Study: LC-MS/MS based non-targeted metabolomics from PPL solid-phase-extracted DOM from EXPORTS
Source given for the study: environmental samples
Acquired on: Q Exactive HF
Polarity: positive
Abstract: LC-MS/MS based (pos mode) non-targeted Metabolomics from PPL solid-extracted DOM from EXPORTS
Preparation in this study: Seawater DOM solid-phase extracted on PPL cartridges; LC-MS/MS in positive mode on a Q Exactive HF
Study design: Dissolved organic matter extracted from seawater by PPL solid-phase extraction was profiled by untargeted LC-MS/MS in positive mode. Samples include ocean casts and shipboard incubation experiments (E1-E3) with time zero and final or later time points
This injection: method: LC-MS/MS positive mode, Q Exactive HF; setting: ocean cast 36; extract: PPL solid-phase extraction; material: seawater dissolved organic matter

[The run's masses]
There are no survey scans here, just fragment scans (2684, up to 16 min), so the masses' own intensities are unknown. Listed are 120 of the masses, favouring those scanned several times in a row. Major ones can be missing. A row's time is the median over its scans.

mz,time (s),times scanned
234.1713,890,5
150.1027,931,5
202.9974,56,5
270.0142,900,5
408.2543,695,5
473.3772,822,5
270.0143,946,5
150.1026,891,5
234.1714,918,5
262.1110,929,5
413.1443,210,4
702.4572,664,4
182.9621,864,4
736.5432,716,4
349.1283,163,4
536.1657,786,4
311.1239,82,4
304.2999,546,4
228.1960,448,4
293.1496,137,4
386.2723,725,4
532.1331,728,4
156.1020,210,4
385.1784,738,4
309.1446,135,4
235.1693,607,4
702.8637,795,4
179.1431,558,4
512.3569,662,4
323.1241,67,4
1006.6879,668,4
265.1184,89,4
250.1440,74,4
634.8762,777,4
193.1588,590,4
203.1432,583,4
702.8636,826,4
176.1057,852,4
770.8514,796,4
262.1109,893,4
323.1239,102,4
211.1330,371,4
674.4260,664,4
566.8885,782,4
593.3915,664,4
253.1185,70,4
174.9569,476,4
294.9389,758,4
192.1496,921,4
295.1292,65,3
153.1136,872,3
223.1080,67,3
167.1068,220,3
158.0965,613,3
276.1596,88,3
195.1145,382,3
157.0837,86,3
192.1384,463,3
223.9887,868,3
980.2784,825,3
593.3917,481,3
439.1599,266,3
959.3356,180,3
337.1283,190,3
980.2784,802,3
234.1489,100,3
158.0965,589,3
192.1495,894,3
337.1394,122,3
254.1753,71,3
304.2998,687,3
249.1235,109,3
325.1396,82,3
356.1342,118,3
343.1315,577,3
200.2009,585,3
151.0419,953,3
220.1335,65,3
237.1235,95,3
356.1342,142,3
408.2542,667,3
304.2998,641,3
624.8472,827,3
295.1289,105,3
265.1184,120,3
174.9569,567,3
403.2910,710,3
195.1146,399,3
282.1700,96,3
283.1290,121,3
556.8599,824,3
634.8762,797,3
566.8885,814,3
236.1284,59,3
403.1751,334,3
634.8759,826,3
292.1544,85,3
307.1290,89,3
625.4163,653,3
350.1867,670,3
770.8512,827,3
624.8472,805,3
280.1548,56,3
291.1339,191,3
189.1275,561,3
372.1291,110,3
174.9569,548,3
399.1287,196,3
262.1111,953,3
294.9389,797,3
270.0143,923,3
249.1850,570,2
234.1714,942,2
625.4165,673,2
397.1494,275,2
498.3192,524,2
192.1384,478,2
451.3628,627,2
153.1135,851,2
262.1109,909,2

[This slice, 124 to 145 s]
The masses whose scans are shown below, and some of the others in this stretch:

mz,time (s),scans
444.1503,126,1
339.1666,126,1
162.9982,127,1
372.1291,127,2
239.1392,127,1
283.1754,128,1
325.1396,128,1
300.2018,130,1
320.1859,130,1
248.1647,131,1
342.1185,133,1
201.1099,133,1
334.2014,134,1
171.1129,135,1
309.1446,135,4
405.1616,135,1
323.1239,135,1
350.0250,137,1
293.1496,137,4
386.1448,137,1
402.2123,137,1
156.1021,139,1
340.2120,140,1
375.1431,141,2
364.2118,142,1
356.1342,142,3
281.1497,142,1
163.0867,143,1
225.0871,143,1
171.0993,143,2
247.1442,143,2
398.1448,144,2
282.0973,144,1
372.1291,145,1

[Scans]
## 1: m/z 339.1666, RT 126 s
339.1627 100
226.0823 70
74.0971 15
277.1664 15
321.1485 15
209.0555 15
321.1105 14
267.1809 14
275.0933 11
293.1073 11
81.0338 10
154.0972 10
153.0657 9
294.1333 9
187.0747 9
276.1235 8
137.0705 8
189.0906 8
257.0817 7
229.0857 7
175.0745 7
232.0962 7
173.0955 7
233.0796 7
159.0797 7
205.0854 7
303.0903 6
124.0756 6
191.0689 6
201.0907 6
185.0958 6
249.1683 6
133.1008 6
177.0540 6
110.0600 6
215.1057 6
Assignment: By mass alone: 110.0600 C6H8NO+, 81.0338 C5H5O+, 74.0971 C4H12N+. No formula scored well. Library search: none.

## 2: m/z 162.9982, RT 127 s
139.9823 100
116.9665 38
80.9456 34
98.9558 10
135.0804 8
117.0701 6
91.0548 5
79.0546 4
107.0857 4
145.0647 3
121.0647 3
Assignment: Reads as inorganic or metal-containing ion. This scan alone may not settle the call. (p = 0.78)

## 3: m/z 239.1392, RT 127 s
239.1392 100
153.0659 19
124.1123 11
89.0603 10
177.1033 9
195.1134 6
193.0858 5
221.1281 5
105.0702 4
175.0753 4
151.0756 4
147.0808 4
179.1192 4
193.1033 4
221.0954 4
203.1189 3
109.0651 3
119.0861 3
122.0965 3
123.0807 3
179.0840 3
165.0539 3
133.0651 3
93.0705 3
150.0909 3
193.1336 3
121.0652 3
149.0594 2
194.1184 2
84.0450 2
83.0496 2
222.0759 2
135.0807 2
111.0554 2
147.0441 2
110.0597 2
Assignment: Ion C12H19N2O3+, likely [M+H]+ of C12H18N2O3; structure open. (p = 0.75)

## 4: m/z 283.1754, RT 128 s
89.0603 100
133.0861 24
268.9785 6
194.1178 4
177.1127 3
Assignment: [M+H]+ of C12H26O7, probably Hexaethylene glycol, OCCOCCOCCOCCOCCOCCO. (p = 0.83).
Candidates for C12H26O7 [M+H]+, with the chance of each: Hexaethylene glycol, OCCOCCOCCOCCOCCOCCO 83%; something else 17%

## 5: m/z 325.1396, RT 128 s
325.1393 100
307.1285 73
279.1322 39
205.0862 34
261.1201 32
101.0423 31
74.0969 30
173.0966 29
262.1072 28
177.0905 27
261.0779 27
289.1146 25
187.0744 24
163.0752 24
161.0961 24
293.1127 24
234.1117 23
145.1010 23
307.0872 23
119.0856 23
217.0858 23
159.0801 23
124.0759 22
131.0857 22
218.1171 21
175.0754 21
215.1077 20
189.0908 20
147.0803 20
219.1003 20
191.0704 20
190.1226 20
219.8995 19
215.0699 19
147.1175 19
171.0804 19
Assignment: The ion is C15H21N2O6+. This scan alone may not settle the call. (p = 0.95)

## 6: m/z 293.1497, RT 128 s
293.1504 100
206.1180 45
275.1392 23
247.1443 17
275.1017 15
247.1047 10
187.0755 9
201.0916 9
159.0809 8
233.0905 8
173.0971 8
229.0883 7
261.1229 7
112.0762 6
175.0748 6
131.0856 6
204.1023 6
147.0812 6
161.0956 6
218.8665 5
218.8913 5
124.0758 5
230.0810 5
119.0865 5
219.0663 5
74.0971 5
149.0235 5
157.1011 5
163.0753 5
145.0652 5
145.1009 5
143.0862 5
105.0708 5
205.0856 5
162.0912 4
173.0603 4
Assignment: The ion is C15H21N2O4+. (p = 0.94).
Candidates for C15H20N2O4 [M+H]+, with the chance of each: Epiderstatin, CC1CC(C)C(O)=NC1=CC(=O)CC1CC(=O)N=C(O)C1 28%; something else 72%

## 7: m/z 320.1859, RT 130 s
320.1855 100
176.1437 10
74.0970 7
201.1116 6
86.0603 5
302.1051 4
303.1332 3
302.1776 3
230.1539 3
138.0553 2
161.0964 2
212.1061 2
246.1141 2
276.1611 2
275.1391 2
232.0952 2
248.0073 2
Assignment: Ion formula probably C18H26NO4+. (p = 0.69)

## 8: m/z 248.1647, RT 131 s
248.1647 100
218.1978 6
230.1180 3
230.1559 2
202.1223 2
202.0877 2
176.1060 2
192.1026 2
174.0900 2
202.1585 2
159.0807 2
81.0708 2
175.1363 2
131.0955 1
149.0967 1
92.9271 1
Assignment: Losses from the precursor: H2O to 230.1559, C2H6O to 202.1223, C4H8 to 192.1026. Ion C15H22NO2+, likely [M+H]+ of C15H21NO2; structure open.

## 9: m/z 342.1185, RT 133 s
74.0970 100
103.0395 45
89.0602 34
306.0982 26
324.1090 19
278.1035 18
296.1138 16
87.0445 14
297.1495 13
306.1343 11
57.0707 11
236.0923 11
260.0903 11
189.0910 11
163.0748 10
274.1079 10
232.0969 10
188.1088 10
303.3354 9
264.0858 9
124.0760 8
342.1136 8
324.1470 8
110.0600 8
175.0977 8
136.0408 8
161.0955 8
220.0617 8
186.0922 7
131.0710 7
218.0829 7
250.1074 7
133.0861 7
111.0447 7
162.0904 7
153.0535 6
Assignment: Ion formula probably C15H20NO8+. (p = 0.60)

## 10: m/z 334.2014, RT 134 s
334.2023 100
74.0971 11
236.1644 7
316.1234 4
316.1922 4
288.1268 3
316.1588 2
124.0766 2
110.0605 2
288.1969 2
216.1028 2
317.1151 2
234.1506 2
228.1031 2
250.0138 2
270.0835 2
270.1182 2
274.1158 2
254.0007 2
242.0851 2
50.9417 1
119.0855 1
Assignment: The ion is C19H28NO4+. (p = 0.96)

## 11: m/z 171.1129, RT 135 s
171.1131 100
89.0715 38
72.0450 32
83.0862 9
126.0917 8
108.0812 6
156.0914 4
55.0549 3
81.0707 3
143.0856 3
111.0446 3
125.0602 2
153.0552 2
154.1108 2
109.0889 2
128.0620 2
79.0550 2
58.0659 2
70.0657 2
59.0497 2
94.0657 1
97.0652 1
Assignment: Peaks explained: 89.0715 C3H9N2O+, 83.0862 C6H11+, 72.0450 C3H6NO+. The ion is C8H15N2O2+. (p = 0.94)

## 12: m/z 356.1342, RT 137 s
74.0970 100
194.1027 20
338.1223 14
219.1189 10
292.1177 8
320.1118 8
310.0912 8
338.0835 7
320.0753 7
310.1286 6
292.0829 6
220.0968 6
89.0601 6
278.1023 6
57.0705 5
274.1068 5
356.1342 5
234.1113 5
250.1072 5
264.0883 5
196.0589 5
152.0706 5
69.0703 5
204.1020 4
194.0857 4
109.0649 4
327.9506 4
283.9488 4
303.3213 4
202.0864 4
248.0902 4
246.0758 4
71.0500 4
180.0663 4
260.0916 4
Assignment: Fragments: 310.1286 C15H20NO6+, 292.0829 C14H14NO6+, 194.1027 C7H16NO5+, 74.0970 C4H12N+. The ion is C16H22NO8+. (p = 0.94)

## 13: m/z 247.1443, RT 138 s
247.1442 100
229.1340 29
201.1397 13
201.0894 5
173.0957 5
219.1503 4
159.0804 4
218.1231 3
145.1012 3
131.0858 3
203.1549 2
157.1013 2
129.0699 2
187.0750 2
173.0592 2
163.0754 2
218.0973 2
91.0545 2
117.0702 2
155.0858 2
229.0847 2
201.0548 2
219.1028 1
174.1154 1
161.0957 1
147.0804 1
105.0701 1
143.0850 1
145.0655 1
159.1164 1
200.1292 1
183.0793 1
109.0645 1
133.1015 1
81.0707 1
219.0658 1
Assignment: The ion is C14H19N2O2+. (p = 0.98)

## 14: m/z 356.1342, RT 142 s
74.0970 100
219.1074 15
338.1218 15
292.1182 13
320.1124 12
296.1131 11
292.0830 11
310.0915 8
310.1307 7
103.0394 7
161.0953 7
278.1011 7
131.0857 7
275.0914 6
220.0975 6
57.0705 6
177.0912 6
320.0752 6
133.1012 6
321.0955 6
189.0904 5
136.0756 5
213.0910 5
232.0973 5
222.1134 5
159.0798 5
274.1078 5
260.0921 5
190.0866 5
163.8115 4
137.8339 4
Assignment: Assigned product ions: 296.1131 C14H18NO6+, 292.1182 C15H18NO5+, 74.0970 C4H12N+. The ion is C16H22NO8+. (p = 0.94)

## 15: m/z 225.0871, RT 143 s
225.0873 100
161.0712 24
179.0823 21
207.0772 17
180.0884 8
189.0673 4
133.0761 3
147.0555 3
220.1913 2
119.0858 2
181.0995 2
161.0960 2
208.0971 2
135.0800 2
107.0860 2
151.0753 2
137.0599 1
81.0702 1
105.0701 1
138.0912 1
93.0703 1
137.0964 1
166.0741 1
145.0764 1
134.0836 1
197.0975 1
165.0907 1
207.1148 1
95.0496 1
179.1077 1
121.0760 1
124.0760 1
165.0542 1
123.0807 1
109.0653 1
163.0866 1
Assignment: The ion is C10H13N2O4+. (p = 0.99).
Candidates for C10H12N2O4 [M+H]+, with the chance of each: 3-[5-(2-carboxyethyl)pyrazin-2-yl]propanoic acid, O=C(O)CCc1cnc(CCC(=O)O)cn1 21%; something else 79%

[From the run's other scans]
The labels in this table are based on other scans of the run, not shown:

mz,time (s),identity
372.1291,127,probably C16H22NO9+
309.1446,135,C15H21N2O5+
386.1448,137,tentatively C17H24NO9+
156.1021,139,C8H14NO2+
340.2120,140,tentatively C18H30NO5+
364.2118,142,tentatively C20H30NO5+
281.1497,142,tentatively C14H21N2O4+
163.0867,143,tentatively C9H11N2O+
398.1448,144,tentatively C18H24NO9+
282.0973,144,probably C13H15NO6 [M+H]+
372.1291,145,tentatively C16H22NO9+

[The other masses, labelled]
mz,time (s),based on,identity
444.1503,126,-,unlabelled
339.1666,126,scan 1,unlabelled
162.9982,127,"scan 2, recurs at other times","probably an inorganic or metal-containing ion (perhaps background, or a peak's tail)"
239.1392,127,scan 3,probably C12H18N2O3 [M+H]+
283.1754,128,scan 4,"likely Hexaethylene glycol, C12H26O7 [M+H]+, usually a lab contaminant"
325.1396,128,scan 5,probably C15H21N2O6+
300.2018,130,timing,"probably [M+NH4]+ of the molecule that gives 283.1754 (likely Hexaethylene glycol), usually a lab contaminant"
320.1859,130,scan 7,tentatively C18H26NO4+
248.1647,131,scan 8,probably C15H21NO2 [M+H]+
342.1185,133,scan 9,tentatively C15H20NO8+
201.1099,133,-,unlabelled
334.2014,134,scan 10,C19H28NO4+
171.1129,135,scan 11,C8H15N2O2+
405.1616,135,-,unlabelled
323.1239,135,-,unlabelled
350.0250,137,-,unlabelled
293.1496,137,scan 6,C15H21N2O4+
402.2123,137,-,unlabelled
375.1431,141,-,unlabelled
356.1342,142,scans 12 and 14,C16H22NO8+
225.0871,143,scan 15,C10H13N2O4+
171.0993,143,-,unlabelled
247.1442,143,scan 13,C14H19N2O2+

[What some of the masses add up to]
- At 128 s, 2 masses probably come from one molecule, likely Hexaethylene glycol (C12H26O7), usually a lab contaminant: 283.1754 [M+H]+ and 300.2018 [M+NH4]+.